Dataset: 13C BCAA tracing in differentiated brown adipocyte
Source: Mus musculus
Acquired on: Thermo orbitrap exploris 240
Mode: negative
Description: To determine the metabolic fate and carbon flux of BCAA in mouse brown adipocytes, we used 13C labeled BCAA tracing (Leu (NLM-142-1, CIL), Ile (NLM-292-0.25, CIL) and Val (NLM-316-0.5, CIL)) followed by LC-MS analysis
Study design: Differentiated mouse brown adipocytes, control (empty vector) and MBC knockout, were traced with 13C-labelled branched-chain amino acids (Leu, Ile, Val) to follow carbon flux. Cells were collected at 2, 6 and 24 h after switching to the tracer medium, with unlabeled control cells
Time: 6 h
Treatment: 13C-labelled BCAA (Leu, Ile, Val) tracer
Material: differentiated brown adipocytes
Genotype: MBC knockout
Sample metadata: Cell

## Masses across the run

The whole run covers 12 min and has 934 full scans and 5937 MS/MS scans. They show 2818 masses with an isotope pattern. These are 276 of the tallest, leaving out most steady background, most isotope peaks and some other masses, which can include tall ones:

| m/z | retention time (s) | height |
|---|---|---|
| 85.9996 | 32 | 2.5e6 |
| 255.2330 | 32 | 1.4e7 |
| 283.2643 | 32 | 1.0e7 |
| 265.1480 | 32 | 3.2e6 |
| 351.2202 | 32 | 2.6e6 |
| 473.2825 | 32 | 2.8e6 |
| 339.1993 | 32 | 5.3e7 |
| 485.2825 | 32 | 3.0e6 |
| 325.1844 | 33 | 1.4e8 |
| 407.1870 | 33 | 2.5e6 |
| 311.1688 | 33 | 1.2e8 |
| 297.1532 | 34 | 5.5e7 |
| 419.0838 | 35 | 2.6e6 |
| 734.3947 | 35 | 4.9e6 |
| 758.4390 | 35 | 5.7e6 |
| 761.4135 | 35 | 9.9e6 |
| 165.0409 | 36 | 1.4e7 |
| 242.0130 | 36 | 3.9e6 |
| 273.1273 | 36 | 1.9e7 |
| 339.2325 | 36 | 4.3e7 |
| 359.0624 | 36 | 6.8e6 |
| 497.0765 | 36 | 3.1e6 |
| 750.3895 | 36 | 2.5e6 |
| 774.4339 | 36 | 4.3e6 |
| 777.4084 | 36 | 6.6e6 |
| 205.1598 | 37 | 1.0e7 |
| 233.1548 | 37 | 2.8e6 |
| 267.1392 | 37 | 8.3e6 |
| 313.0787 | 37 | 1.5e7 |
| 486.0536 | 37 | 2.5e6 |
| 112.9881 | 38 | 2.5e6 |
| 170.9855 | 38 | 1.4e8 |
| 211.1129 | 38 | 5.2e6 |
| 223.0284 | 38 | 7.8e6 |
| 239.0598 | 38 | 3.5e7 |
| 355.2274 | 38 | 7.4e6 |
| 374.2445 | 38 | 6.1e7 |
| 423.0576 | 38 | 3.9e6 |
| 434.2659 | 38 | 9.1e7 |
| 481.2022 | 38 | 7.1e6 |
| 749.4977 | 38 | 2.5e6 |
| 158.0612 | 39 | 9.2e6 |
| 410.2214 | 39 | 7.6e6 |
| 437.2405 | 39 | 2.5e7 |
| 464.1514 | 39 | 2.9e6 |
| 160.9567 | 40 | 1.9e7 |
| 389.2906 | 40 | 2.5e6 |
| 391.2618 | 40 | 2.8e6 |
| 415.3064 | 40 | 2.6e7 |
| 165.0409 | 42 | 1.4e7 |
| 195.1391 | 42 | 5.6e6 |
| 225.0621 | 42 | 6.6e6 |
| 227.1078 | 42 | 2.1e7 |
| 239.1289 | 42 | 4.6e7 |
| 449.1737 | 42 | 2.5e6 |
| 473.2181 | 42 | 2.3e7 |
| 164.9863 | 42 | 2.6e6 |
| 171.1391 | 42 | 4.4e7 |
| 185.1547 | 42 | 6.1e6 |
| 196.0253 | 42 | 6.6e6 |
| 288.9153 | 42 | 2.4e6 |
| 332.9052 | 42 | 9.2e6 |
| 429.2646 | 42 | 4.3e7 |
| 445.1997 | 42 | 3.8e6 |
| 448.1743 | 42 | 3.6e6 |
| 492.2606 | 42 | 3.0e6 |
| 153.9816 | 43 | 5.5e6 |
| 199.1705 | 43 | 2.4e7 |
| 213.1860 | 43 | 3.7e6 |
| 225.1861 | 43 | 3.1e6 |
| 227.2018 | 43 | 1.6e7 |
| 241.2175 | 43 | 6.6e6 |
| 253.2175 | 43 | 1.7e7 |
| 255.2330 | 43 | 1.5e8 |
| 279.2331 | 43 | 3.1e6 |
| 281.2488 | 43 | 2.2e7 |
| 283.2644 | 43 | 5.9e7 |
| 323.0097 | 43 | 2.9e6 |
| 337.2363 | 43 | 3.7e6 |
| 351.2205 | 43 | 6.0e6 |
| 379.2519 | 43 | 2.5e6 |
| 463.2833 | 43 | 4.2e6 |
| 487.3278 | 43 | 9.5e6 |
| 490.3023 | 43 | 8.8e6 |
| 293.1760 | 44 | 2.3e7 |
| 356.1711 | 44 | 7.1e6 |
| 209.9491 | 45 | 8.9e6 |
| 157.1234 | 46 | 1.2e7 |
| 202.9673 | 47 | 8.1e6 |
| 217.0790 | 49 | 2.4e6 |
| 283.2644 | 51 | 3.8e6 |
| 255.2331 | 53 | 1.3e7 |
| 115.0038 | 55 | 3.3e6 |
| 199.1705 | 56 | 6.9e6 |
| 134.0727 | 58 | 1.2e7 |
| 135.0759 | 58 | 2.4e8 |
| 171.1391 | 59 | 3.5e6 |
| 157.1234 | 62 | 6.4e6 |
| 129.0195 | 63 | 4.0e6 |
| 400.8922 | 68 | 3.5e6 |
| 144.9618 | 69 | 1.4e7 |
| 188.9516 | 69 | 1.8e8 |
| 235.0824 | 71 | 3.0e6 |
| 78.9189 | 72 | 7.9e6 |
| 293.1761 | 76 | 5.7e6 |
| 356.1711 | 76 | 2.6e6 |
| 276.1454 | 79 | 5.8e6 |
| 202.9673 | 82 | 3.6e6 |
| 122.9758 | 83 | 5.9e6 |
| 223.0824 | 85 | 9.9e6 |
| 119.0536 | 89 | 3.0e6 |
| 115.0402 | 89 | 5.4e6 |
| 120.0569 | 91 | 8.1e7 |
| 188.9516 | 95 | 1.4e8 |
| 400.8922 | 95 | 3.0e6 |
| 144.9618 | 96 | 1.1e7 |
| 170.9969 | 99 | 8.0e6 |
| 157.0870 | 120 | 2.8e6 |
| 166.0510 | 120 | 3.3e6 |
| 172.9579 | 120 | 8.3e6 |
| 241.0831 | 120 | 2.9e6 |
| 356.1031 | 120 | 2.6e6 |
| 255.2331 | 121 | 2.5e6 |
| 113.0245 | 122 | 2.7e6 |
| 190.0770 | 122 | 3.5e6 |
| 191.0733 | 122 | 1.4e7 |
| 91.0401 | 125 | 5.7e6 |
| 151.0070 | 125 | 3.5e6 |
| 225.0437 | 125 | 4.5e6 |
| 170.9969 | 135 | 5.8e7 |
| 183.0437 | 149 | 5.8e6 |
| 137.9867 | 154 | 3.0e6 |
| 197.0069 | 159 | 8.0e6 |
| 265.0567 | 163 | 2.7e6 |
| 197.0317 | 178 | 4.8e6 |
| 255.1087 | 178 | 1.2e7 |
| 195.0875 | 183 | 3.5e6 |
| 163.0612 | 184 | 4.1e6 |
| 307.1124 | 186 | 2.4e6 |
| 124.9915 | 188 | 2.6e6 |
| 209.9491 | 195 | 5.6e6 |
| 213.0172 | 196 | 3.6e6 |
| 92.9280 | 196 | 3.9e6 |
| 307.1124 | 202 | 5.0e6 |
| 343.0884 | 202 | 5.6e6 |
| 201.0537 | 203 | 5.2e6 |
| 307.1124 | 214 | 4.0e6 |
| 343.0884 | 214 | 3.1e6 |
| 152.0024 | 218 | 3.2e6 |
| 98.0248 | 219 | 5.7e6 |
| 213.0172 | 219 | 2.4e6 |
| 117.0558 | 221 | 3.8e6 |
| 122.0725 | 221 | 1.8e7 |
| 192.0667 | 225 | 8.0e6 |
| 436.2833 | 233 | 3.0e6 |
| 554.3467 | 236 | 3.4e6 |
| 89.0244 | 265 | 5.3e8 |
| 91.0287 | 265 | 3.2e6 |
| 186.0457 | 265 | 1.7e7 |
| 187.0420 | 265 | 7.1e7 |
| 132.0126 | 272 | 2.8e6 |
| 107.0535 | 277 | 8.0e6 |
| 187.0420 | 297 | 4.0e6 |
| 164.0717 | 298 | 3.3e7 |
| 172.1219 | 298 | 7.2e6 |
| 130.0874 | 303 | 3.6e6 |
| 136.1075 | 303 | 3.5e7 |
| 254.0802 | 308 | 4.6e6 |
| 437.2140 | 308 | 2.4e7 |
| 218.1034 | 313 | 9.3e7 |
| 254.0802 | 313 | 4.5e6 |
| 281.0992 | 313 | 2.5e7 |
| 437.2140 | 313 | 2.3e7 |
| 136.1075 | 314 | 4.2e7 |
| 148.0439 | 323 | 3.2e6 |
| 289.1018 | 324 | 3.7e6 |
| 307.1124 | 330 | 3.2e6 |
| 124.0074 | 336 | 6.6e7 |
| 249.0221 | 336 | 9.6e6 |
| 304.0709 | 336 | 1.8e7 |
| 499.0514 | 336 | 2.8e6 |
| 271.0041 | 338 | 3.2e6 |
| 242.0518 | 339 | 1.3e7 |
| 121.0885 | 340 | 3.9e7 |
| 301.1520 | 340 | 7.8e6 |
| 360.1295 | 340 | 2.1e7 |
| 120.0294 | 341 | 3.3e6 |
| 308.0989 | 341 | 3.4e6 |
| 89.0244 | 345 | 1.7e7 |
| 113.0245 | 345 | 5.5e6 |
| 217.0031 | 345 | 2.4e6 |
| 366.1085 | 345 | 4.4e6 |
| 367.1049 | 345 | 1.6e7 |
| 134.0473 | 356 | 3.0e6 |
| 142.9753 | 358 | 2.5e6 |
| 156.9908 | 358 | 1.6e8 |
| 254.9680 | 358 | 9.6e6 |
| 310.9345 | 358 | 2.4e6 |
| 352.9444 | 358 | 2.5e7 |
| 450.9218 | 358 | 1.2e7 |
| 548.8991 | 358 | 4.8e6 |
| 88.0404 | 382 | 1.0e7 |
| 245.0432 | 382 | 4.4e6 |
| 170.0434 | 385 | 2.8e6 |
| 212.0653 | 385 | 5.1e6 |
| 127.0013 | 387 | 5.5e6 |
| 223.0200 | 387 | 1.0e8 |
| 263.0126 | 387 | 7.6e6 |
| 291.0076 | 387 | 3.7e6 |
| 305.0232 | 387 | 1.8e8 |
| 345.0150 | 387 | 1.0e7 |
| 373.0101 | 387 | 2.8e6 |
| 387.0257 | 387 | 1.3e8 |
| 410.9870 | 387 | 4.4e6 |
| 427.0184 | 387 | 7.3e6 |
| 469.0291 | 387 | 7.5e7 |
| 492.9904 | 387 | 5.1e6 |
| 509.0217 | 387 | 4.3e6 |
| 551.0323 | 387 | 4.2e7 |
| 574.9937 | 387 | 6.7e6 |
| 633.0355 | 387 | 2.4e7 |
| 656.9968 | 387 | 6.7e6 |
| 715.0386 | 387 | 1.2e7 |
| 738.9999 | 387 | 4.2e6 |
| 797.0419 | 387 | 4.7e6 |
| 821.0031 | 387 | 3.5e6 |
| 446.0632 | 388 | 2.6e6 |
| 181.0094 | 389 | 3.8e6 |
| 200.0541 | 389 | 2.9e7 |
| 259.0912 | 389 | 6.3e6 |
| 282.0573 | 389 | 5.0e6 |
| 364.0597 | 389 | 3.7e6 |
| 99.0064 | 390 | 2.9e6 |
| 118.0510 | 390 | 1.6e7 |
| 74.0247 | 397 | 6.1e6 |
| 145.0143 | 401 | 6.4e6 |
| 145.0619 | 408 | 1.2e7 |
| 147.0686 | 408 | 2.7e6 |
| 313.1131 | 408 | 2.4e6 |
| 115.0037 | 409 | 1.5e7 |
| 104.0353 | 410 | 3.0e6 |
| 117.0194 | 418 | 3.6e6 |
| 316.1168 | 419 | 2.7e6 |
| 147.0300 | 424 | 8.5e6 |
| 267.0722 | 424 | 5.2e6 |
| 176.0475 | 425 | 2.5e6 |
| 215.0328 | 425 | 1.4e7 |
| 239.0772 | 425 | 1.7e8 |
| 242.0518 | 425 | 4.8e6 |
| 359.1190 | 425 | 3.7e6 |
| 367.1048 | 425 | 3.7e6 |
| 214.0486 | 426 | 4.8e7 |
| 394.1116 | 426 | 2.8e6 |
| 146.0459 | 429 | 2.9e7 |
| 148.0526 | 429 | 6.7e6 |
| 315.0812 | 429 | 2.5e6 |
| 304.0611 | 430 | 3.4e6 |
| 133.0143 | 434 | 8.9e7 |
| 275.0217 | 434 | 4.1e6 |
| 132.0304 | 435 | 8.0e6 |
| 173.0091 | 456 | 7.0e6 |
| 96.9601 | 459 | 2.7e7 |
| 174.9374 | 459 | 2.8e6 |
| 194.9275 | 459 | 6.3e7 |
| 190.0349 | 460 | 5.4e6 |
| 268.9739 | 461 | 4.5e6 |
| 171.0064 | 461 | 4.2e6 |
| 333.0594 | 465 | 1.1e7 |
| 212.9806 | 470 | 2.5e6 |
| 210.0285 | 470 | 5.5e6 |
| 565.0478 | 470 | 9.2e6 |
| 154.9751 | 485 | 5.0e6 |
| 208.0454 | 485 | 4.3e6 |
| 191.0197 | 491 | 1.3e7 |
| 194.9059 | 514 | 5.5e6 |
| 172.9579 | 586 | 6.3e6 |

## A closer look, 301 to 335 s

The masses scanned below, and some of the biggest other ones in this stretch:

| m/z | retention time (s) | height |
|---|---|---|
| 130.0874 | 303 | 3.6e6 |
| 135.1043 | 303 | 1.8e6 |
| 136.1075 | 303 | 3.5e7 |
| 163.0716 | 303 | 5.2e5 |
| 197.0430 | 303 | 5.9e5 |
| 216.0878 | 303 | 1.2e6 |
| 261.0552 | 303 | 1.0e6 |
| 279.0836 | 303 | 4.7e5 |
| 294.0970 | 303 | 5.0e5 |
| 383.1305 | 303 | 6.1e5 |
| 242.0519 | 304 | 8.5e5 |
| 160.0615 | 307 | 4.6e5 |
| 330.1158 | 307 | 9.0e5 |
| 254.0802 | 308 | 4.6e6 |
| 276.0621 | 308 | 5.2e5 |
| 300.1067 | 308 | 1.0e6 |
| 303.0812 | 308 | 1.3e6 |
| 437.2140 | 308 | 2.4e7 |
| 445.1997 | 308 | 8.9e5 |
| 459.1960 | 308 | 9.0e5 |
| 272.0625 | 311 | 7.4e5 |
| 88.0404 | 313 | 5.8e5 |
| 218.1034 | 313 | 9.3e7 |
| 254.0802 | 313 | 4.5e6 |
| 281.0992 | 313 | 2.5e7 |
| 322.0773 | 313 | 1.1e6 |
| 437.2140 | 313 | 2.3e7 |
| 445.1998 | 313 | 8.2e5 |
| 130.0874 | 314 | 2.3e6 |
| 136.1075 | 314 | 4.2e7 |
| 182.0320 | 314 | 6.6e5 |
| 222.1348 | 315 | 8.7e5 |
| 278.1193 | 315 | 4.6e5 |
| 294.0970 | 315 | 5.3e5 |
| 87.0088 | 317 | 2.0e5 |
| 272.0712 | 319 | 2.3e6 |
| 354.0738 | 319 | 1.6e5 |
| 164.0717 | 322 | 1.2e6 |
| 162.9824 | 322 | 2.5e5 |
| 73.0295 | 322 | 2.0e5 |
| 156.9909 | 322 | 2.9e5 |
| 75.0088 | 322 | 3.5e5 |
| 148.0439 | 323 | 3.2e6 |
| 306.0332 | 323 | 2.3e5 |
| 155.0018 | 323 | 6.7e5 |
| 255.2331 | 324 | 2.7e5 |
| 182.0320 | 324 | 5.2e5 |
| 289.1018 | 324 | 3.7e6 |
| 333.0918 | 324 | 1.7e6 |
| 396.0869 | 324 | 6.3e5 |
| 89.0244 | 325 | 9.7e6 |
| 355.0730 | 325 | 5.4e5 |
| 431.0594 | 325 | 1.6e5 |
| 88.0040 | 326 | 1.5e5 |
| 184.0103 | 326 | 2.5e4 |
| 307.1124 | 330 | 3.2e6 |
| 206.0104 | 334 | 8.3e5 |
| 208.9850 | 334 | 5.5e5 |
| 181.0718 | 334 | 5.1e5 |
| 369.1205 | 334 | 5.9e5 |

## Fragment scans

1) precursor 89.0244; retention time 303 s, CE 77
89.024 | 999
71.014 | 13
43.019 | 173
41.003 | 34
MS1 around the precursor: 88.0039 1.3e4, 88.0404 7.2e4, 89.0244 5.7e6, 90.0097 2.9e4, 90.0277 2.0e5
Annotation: The ion is C3H5O3-.
Assigned peaks:
  41.003 = C2HO- (loss of CH4O2)
  43.019 = C2H3O- (loss of CH2O2)
  71.014 = C3H3O2- (loss of H2O)
  89.024 = precursor

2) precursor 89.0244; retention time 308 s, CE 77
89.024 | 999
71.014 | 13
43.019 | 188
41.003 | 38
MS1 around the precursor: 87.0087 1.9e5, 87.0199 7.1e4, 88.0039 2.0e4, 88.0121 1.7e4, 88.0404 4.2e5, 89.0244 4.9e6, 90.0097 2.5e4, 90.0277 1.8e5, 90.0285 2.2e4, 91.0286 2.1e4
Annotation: The ion is C3H5O3-. May be an in-source fragment.
Assigned peaks:
  41.003 = C2HO- (loss of CH4O2)
  43.019 = C2H3O- (loss of CH2O2)
  71.014 = C3H3O2- (loss of H2O)
  89.024 = precursor

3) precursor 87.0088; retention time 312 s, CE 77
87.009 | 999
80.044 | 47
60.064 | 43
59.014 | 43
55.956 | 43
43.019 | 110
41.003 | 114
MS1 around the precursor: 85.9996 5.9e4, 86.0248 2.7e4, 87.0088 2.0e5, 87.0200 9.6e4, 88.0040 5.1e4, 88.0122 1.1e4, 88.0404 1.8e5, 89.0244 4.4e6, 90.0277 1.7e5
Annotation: The ion is C3H3O3-.
Assigned peaks:
  41.003 = C2HO- (loss of CH2O2)
  43.019 = C2H3O- (loss of CO2)
  59.014 = C2H3O2- (loss of CO)
  87.009 = precursor

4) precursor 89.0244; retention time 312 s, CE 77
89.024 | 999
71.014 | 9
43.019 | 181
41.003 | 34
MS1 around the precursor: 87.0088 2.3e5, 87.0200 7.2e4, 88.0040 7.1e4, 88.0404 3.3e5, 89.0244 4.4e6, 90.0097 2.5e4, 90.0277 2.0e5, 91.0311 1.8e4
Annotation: The ion is C3H5O3-. May be an in-source fragment.
Assigned peaks:
  41.003 = C2HO- (loss of CH4O2)
  43.019 = C2H3O- (loss of CH2O2)
  71.014 = C3H3O2- (loss of H2O)
  89.024 = precursor

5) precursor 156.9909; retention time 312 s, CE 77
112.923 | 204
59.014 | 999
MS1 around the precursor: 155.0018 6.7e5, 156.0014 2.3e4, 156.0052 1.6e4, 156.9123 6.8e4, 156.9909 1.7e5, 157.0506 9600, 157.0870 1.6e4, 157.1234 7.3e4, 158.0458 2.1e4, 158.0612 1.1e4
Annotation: Mass differences fit H3PO4 to 59.014. Fragments with one fitting formula: 59.014 C2H3O2-. No confident formula. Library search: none. The spectrum may be mixed.

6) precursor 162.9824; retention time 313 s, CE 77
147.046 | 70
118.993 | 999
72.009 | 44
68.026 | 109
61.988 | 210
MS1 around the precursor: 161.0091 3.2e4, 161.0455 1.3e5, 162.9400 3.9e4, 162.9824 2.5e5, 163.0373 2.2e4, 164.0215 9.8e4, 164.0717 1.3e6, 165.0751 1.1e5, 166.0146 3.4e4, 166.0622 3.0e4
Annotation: Tentative composition C3F5O2-. A better scan would help confirm this.
Assigned peaks:
  118.993 = C2F5- (loss of CO2)

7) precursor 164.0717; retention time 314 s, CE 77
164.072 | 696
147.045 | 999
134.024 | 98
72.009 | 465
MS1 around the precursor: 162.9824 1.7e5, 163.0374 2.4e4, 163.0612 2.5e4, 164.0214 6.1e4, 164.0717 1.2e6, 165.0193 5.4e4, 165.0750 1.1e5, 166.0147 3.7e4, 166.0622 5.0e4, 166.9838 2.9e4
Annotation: C9H11NO2, seen as [M-H]-; assigned to Phenylalanine, NC(Cc1ccccc1)C(=O)O. Class: Carboxylic acids and derivatives.
Possible structures for C9H11NO2 [M-H]- (probability):
  Phenylalanine, NC(Cc1ccccc1)C(=O)O 96%
  not listed 4%
Assigned peaks:
  72.009 = C2H2NO2- (loss of C7H8)
  147.045 = C9H7O2- (loss of NH3)
  164.072 = precursor

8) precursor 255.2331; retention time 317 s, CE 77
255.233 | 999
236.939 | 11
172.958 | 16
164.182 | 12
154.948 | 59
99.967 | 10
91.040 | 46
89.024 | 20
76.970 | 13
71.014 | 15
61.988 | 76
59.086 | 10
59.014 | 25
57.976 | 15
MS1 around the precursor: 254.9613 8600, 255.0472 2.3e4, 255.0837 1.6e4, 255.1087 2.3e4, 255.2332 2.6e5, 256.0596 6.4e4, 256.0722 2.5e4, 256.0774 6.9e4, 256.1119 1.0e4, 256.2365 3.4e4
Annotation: Tentative composition C16H31O2-.

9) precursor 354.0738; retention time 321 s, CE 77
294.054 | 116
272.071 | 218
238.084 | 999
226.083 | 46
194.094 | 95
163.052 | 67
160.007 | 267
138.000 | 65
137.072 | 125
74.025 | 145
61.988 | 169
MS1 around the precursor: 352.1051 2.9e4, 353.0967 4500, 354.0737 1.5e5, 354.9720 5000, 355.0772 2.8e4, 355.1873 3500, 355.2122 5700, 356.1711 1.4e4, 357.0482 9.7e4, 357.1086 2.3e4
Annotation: Fragments with one fitting formula: 137.072 C7H9N2O-, 74.025 C2H4NO2-. Tentative formulas, best first: C9H18N5O6P2-, score 0.08. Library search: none.

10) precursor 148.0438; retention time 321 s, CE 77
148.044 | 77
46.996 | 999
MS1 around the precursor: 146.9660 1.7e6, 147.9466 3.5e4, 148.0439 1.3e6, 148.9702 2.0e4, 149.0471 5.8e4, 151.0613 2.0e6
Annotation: The ion is C5H10NO2S-. Class: Carboxylic acids and derivatives.
Assigned peaks:
  46.996 = CH3S- (loss of C4H7NO2)
  148.044 = precursor

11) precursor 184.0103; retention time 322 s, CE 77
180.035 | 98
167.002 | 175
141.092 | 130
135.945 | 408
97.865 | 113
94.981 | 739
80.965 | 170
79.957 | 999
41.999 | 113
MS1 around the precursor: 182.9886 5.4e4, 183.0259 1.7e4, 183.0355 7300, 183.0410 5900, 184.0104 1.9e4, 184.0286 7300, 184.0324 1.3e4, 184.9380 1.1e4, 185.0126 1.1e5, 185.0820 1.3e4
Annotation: Likely inorganic or metal-containing ion. The spectrum may be mixed.

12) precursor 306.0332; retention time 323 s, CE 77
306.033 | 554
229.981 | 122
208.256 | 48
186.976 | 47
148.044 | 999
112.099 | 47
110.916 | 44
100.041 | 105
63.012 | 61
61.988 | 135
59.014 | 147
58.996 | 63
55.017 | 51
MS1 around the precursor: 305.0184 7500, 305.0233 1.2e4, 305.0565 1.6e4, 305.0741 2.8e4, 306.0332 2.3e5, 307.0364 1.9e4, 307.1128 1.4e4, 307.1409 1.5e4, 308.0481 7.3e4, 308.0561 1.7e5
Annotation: Fragments with one fitting formula: 100.041 C4H6NO2-, 59.014 C2H3O2-. Tentative formulas, best first: C7H18NO6P2S-, score 0.20. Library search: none.

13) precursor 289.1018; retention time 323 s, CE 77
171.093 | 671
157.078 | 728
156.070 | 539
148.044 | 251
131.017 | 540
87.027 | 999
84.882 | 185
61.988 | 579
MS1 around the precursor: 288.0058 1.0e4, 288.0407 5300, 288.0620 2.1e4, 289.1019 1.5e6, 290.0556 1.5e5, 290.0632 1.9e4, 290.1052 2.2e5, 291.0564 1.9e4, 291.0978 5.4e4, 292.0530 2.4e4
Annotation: Tentative composition C15H17N2O2S-. This ion alone may not settle the call.
Assigned peaks:
  87.027 = C4H7S-
  131.017 = C5H7O2S- (loss of C10H10N2)
  148.044 = C5H10NO2S- (loss of C10H7N)
  156.070 = C10H8N2-•
  157.078 = C10H9N2- (loss of C5H8O2S)
  171.093 = C11H11N2- (loss of C4H6O2S)

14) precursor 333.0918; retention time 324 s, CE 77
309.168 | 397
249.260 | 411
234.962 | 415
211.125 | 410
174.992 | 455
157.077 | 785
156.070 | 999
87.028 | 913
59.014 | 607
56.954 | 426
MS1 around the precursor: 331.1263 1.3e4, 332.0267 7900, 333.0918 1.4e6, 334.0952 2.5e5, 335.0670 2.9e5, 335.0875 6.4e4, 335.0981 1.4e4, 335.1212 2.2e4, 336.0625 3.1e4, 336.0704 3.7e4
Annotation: C16H17N2O4S-; most likely C16H18N2O4S as [M-H]-. No structure assigned. A better scan would help confirm this.
Possible structures for C16H18N2O4S [M-H]- (probability):
  benzylpenillic acid, CC1(C)SC2C(C(=O)O)N=C(Cc3ccccc3)N2C1C(=O)O 31%
  benzylpenicillenic acid, CC(C)(S)C(NC=C1N=C(Cc2ccccc2)OC1=O)C(=O)O 14%
  not listed 55%
Assigned peaks:
  59.014 = C2H3O2-
  87.028 = C4H7S-
  156.070 = C10H8N2-•
  157.077 = C10H9N2- (loss of C6H8O4S)

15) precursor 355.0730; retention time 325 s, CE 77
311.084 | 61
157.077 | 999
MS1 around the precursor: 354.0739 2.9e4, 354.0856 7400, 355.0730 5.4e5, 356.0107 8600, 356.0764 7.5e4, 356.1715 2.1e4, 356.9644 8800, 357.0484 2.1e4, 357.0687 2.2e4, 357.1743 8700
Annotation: Comes out with scan 14, and the two masses fit one molecule, C16H18N2O4S, as [M-H]- there and [M+Na-2H]- here. The ion is then C16H16N2NaO4S-.
Assigned peaks:
  157.077 = C10H9N2- (loss of C6H7NaO4S)
  311.084 = C15H16N2NaO2S- (loss of CO2)

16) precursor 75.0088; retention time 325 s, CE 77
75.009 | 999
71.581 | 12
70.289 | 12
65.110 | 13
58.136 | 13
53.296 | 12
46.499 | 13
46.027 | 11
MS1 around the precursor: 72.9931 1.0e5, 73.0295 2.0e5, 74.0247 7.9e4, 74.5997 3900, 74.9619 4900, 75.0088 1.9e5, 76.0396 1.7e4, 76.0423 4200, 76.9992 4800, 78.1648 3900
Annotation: The ion is C2H3O3-. A better scan would help confirm this.

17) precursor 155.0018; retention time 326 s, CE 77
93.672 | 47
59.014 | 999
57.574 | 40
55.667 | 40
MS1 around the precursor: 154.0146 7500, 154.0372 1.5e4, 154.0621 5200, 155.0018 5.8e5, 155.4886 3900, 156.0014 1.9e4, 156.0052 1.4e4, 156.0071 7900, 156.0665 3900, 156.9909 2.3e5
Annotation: Tentative composition C3H7O5S-. A better scan would help confirm this.
Assigned peaks:
  59.014 = C2H3O2- (loss of CH4O3S)

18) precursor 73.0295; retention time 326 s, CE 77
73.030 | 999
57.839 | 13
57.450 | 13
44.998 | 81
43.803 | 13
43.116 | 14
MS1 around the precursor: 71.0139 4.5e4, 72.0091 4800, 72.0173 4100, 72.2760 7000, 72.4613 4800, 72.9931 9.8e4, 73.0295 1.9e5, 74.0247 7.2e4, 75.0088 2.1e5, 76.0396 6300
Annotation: The ion is C3H5O2-. A better scan would help confirm this.
Possible structures for C3H6O2 [M-H]- (probability):
  propionate, CCC(=O)O 9%
  Hydroxyacetone, CC(=O)CO 5%
  Methyl acetate, COC(C)=O 3%
  not listed 83%
Assigned peaks:
  44.998 = CHO2- (loss of C2H4)
  73.030 = precursor

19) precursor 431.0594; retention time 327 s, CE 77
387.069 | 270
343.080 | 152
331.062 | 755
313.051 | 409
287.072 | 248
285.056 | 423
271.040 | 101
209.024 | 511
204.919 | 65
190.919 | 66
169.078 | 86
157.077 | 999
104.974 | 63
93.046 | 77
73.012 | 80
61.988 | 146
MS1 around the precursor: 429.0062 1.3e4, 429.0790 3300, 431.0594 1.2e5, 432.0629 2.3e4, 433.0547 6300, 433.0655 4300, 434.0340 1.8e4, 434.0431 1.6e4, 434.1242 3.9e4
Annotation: Mass differences fit CO2 to 387.069. Fragments with one fitting formula: 169.078 C11H9N2-, 157.077 C10H9N2-, 93.046 C5H5N2-. No confident formula. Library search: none.

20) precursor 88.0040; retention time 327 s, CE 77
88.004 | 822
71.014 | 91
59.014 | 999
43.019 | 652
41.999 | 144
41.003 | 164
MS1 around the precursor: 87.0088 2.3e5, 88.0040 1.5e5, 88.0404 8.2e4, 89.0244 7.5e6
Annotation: Tentative composition C2H2NO3-.

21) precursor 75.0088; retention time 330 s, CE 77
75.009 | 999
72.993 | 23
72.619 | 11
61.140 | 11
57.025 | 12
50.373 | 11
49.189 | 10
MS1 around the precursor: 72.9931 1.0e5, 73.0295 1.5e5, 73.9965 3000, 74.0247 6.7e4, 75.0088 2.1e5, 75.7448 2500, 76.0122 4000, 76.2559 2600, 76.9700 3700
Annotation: The ion is C2H3O3-. A better scan would help confirm this.

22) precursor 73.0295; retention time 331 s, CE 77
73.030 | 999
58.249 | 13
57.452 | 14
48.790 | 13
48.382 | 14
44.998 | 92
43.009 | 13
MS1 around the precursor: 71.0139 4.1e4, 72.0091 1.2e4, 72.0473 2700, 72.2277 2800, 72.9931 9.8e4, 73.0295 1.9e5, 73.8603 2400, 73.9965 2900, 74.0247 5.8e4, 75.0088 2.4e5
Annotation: The ion is C3H5O2-. A better scan would help confirm this.
Possible structures (probability):
  propionate, CCC(=O)O as [M-H]- 9%
  Hydroxyacetone, CC(=O)CO as [M-H]- 5%
  Methyl acetate, COC(C)=O as [M-H]- 3%
  Glycerol, OCC(O)CO as [M-H-H2O]- 3%
  not listed 80%
Assigned peaks:
  44.998 = CHO2- (loss of C2H4)
  73.030 = precursor

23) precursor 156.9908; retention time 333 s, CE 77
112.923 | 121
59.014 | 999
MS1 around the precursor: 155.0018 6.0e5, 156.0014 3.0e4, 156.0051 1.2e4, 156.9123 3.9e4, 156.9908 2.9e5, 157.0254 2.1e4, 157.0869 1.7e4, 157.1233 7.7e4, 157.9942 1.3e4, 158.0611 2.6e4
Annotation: Mass differences fit H3PO4 to 59.014. Fragments with one fitting formula: 59.014 C2H3O2-. No confident formula. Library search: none.

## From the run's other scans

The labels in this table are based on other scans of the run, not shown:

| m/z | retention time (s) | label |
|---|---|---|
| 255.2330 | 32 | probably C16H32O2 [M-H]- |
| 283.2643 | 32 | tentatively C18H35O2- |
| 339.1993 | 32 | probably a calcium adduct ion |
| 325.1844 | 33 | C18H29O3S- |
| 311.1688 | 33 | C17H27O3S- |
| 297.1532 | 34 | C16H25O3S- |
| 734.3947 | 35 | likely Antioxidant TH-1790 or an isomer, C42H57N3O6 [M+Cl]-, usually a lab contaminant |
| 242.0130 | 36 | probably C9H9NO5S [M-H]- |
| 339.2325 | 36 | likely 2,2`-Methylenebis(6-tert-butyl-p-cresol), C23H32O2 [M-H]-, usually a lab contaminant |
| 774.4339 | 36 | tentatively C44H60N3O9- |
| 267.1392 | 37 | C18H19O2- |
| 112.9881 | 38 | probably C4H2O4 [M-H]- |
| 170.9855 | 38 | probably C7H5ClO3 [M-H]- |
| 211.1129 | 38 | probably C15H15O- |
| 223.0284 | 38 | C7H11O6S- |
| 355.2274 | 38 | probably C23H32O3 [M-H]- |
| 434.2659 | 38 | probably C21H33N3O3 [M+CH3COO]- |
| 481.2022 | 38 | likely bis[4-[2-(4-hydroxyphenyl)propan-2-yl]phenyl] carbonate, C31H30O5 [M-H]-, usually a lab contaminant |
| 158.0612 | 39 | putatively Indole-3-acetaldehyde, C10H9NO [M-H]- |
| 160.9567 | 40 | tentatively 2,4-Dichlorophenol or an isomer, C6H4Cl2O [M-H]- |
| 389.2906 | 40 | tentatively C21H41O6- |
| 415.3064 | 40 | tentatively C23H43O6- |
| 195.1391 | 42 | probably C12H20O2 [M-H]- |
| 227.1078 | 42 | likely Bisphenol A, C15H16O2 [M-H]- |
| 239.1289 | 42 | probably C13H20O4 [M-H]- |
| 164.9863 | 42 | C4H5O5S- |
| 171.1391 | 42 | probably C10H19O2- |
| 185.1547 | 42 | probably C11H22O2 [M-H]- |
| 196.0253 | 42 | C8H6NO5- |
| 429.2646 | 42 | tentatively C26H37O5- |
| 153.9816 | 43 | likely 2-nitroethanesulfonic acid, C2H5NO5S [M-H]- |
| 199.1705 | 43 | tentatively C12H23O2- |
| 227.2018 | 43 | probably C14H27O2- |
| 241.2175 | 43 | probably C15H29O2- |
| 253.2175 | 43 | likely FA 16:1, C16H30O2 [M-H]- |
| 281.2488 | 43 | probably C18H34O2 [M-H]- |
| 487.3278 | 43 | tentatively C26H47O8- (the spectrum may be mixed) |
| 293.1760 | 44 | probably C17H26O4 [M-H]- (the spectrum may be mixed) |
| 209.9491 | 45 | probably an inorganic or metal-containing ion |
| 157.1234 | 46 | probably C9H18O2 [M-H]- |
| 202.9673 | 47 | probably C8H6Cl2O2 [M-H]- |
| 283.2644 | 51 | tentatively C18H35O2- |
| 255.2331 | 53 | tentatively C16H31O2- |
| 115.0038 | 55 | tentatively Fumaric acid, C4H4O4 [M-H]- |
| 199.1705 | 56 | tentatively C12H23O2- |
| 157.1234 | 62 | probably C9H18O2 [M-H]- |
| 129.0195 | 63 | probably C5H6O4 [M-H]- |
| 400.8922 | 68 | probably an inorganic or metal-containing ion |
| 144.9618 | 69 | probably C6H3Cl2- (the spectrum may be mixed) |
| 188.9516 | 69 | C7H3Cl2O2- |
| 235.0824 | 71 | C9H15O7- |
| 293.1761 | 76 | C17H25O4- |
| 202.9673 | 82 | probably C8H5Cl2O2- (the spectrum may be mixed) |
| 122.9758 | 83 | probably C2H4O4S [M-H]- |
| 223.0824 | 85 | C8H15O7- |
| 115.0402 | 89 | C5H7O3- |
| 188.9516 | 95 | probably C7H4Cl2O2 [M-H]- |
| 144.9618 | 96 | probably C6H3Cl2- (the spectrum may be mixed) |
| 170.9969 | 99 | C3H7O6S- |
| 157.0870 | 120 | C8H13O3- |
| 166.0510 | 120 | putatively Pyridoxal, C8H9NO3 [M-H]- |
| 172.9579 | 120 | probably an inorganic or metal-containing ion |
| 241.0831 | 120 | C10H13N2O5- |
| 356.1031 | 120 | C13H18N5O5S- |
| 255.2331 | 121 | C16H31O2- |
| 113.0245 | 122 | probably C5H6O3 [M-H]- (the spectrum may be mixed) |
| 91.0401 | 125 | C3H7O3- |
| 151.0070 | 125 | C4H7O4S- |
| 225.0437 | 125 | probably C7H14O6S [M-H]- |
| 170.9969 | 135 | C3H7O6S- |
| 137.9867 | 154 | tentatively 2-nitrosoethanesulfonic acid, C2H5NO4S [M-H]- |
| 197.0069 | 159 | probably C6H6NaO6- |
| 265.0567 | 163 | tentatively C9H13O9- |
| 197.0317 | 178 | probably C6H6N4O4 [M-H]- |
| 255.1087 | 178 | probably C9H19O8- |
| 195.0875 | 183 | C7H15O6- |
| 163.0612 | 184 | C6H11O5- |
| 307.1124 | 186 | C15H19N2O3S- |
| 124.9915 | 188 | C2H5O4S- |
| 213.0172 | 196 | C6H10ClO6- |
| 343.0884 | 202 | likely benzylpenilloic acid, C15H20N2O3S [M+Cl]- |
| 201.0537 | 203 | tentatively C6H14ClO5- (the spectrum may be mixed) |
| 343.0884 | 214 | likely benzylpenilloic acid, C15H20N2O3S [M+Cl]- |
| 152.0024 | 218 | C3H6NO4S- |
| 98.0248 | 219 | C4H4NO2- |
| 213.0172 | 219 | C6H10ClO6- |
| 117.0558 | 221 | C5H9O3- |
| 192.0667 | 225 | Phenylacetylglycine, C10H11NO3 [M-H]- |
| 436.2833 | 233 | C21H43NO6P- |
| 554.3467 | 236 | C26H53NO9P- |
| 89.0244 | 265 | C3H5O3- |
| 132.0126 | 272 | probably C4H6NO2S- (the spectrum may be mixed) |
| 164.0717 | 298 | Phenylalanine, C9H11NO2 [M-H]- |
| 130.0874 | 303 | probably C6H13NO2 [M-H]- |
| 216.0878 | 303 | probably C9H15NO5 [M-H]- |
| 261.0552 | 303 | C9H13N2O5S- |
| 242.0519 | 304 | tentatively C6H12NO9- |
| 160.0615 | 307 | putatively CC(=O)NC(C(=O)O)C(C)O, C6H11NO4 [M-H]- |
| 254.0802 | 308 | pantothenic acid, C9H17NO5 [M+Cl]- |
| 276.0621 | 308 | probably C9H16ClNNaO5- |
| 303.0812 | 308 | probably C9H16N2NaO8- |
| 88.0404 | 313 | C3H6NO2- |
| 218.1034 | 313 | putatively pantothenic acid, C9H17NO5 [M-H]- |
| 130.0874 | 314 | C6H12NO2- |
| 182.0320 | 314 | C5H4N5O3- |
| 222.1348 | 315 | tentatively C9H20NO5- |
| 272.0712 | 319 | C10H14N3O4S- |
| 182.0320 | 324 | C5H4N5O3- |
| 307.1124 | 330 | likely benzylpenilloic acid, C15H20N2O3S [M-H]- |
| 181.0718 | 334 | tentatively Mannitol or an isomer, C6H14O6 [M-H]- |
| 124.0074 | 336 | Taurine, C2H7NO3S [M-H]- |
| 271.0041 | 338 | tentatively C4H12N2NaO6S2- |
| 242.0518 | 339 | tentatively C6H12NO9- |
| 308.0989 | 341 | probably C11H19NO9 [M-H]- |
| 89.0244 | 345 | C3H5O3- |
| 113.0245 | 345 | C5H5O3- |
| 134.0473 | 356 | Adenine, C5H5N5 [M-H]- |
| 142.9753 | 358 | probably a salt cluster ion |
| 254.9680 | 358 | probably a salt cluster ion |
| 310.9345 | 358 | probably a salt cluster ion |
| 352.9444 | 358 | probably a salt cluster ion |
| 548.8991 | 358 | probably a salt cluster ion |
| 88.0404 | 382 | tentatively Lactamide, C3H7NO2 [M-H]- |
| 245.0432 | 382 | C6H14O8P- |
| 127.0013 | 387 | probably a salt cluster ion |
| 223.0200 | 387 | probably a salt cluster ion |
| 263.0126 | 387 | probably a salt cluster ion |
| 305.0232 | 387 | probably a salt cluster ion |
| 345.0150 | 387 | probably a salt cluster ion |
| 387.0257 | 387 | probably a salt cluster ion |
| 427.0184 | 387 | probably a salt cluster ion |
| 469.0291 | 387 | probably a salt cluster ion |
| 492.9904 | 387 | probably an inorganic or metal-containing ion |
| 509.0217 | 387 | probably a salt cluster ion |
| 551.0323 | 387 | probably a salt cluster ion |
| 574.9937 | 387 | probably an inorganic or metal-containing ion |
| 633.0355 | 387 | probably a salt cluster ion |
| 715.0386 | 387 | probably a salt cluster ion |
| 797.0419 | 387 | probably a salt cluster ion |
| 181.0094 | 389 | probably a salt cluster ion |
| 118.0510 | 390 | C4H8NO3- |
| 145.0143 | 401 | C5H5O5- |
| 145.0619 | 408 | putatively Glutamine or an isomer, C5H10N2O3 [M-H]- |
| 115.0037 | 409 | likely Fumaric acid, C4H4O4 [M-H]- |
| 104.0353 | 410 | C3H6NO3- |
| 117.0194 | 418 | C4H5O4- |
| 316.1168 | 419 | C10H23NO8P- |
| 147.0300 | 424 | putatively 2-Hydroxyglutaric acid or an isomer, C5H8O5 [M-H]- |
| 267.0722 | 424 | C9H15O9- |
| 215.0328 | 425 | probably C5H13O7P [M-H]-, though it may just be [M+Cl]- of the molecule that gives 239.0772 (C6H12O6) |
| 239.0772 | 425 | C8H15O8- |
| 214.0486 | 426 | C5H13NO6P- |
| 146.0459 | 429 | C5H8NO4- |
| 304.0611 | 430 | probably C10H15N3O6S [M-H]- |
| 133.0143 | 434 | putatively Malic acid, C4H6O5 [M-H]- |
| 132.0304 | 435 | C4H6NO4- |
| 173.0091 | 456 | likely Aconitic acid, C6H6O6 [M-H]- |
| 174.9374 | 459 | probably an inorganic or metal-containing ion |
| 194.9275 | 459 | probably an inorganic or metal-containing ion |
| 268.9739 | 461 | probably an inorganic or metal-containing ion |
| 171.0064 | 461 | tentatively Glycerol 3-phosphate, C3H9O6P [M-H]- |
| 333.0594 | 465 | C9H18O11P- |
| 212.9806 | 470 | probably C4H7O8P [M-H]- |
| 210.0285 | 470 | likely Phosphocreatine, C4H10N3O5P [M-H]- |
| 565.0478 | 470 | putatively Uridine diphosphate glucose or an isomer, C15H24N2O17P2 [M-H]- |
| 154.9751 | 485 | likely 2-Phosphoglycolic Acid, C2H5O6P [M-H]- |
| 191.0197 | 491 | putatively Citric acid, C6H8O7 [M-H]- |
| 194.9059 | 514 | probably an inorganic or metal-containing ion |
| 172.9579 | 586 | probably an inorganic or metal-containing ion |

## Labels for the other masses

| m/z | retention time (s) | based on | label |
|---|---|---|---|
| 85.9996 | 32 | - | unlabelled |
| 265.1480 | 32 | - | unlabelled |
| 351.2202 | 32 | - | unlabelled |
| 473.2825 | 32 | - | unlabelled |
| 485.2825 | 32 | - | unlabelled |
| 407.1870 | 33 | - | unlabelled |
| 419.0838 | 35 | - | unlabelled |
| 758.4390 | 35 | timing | probably [M+CH3COO]- of the molecule that gives 734.3947 (likely Antioxidant TH-1790 or an isomer), usually a lab contaminant |
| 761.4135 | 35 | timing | probably [M+NO3]- of the molecule that gives 734.3947 (likely Antioxidant TH-1790 or an isomer), usually a lab contaminant |
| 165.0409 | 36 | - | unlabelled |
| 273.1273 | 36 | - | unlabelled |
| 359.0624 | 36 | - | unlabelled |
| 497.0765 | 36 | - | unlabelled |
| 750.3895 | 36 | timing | probably [M+Cl]- of the molecule that gives 774.4339 (tentatively C42H57N3O7) |
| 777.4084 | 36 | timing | probably [M+NO3]- of the molecule that gives 774.4339 (tentatively C42H57N3O7) |
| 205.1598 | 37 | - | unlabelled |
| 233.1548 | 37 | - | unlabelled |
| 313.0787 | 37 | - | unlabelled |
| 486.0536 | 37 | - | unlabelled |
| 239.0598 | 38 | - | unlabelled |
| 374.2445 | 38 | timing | probably [M-H]- of the molecule that gives 434.2659 (C21H33N3O3) |
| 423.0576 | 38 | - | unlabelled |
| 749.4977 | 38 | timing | probably [2M-H]- of the molecule that gives 434.2659 (C21H33N3O3) |
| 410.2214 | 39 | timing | probably [M+Cl]- of the molecule that gives 434.2659 (C21H33N3O3) |
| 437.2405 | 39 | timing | probably [M+NO3]- of the molecule that gives 434.2659 (C21H33N3O3) |
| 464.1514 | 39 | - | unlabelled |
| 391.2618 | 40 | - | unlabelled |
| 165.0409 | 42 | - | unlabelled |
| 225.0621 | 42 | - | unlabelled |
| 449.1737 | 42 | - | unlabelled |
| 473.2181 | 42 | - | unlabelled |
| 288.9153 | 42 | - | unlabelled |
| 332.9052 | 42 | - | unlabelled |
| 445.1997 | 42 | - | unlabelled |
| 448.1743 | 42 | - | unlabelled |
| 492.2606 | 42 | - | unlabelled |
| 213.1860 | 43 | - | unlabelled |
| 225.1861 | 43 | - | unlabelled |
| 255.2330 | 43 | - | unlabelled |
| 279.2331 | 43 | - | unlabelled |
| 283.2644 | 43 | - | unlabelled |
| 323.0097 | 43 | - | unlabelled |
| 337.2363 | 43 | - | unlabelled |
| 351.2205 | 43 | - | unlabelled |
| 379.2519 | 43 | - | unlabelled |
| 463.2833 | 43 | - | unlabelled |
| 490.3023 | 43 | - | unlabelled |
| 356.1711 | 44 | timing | probably [M+NO3]- of the molecule that gives 293.1760 (C17H26O4) |
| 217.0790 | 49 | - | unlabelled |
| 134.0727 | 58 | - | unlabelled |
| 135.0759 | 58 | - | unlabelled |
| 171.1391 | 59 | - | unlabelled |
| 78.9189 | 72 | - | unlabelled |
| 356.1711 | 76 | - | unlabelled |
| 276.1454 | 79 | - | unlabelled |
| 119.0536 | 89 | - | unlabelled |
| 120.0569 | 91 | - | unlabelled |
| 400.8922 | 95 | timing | probably [2M+Na-2H]- of the molecule that gives 188.9516 (C7H4Cl2O2) |
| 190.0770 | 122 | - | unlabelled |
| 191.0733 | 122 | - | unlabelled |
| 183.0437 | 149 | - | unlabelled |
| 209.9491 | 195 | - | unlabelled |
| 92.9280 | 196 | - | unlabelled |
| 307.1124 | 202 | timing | probably [M-H]- of the molecule that gives 343.0884 (likely benzylpenilloic acid) |
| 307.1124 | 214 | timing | probably [M-H]- of the molecule that gives 343.0884 (likely benzylpenilloic acid) |
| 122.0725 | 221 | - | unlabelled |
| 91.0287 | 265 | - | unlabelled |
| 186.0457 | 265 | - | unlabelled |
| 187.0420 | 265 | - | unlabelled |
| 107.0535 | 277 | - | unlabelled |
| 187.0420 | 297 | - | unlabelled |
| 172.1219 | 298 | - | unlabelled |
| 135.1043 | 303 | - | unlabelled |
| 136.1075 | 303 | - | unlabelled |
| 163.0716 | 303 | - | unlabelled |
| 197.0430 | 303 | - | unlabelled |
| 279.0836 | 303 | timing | probably [M+NO3]- of the molecule that gives 216.0878 (C9H15NO5) |
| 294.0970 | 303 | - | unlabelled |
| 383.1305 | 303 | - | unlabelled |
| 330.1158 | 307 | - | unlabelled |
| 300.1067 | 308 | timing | probably [M-H+CH3COONa]- of the molecule that gives 254.0802 (pantothenic acid) |
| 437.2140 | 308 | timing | probably [2M-H]- of the molecule that gives 254.0802 (pantothenic acid) |
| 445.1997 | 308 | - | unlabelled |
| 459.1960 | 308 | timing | probably [2M+Na-2H]- of the molecule that gives 254.0802 (pantothenic acid) |
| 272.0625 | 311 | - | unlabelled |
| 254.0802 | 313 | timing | probably [M+Cl]- of the molecule that gives 218.1034 (putatively pantothenic acid) |
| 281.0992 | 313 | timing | probably [M+NO3]- of the molecule that gives 218.1034 (putatively pantothenic acid) |
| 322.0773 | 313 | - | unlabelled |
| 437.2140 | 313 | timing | probably [2M-H]- of the molecule that gives 218.1034 (putatively pantothenic acid) |
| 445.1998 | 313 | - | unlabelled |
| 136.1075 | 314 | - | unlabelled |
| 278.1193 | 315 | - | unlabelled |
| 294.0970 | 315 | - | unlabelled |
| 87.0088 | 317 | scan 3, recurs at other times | C3H3O3- (perhaps background, or a peak's tail) |
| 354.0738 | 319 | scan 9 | unlabelled |
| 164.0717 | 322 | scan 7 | Phenylalanine, C9H11NO2 [M-H]- |
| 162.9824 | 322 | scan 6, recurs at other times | tentatively C3F5O2- (perhaps background, or a peak's tail) |
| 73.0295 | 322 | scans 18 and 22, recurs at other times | probably C3H5O2- (perhaps background, or a peak's tail) |
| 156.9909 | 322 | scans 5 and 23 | unlabelled |
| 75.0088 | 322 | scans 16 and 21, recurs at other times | probably C2H3O3- (perhaps background, or a peak's tail) |
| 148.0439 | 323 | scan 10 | C5H10NO2S- |
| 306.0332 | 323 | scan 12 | unlabelled |
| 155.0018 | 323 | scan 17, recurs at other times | tentatively C3H7O5S- (perhaps background, or a peak's tail) |
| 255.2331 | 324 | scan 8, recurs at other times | tentatively C16H31O2- (perhaps background, or a peak's tail) |
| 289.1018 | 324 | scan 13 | tentatively C15H17N2O2S- |
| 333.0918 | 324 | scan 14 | probably C16H18N2O4S [M-H]- |
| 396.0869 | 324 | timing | probably [M+NO3]- of the molecule that gives 333.0918 (C16H18N2O4S) |
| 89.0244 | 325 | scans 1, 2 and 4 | C3H5O3- |
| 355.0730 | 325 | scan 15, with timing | probably [M+Na-2H]- of the molecule that gives 333.0918 (C16H18N2O4S) |
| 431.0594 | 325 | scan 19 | unlabelled |
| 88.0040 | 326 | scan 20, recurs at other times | tentatively C2H2NO3- (perhaps background, or a peak's tail) |
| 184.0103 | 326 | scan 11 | probably an inorganic or metal-containing ion |
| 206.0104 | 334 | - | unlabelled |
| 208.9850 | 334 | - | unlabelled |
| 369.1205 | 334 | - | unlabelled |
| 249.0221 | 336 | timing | probably [2M-H]- of the molecule that gives 124.0074 (Taurine) |
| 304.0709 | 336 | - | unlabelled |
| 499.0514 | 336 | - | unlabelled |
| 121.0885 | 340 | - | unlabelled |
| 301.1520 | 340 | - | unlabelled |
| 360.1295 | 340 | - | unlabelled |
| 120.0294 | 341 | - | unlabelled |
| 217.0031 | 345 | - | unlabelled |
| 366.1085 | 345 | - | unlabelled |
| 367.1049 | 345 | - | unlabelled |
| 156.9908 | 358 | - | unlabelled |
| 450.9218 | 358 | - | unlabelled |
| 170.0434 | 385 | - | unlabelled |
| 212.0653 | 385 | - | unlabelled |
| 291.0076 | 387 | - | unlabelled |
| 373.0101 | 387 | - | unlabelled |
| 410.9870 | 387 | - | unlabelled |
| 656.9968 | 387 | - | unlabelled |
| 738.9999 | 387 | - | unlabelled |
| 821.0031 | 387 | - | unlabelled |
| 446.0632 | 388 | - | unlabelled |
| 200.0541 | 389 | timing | probably [M-H+CH3COONa]- of the molecule that gives 118.0510 (C4H9NO3) |
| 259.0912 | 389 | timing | probably [2M+Na-2H]- of the molecule that gives 118.0510 (C4H9NO3) |
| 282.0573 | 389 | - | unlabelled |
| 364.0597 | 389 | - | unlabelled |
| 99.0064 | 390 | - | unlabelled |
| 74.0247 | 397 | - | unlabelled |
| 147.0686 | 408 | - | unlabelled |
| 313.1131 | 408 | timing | probably [2M+Na-2H]- of the molecule that gives 145.0619 (putatively Glutamine or an isomer) |
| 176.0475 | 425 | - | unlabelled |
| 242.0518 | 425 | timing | probably [M+NO3]- of the molecule that gives 239.0772 (C6H12O6) |
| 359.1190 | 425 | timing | probably [2M-H]- of the molecule that gives 239.0772 (C6H12O6) |
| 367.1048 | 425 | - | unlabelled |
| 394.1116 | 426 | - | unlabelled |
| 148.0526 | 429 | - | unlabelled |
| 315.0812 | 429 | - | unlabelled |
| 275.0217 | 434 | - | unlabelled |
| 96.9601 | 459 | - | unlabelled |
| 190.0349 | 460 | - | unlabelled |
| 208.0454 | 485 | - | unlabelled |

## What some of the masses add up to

- At 35 s, 3 masses probably come from one molecule, likely Antioxidant TH-1790 or an isomer (C42H57N3O6), usually a lab contaminant: 734.3947 [M+Cl]-, 758.4390 [M+CH3COO]- and 761.4135 [M+NO3]-.
- At 36 s, 3 masses probably come from one molecule, C42H57N3O7: 774.4339 [M+CH3COO]-, 750.3895 [M+Cl]- and 777.4084 [M+NO3]-.
- At 38 s, 5 masses probably come from one molecule, C21H33N3O3: 434.2659 [M+CH3COO]-, 374.2445 [M-H]-, 410.2214 [M+Cl]-, 437.2405 [M+NO3]- and 749.4977 [2M-H]-.
- At 44 s, 2 masses probably come from one molecule, C17H26O4: 293.1760 [M-H]- and 356.1711 [M+NO3]-.
- At 95 s, 2 masses probably come from one molecule, C7H4Cl2O2: 188.9516 [M-H]- and 400.8922 [2M+Na-2H]-.
- At 202 s, 2 masses probably come from one molecule, likely benzylpenilloic acid (C15H20N2O3S): 343.0884 [M+Cl]- and 307.1124 [M-H]-.
- At 214 s, 2 masses probably come from one molecule, likely benzylpenilloic acid (C15H20N2O3S): 343.0884 [M+Cl]- and 307.1124 [M-H]-.
- At 303 s, 2 masses probably come from one molecule, C9H15NO5: 216.0878 [M-H]- and 279.0836 [M+NO3]-.
- At 308 s, 4 masses probably come from one molecule, pantothenic acid (C9H17NO5): 254.0802 [M+Cl]-, 300.1067 [M-H+CH3COONa]-, 437.2140 [2M-H]- and 459.1960 [2M+Na-2H]-.
- At 313 s, 4 masses probably come from one molecule, putatively pantothenic acid (C9H17NO5): 218.1034 [M-H]-, 254.0802 [M+Cl]-, 281.0992 [M+NO3]- and 437.2140 [2M-H]-.
- At 324 s, 3 masses probably come from one molecule, C16H18N2O4S: 333.0918 [M-H]-, 396.0869 [M+NO3]- and 355.0730 [M+Na-2H]-.
- At 336 s, 2 masses probably come from one molecule, Taurine (C2H7NO3S): 124.0074 [M-H]- and 249.0221 [2M-H]-.
- At 390 s, 3 masses probably come from one molecule, C4H9NO3: 118.0510 [M-H]-, 200.0541 [M-H+CH3COONa]- and 259.0912 [2M+Na-2H]-.
- At 408 s, 2 masses probably come from one molecule, putatively Glutamine or an isomer (C5H10N2O3): 145.0619 [M-H]- and 313.1131 [2M+Na-2H]-.
- At 425 s, 3 masses probably come from one molecule, C6H12O6: 239.0772 [M+CH3COO]-, 242.0518 [M+NO3]- and 359.1190 [2M-H]-.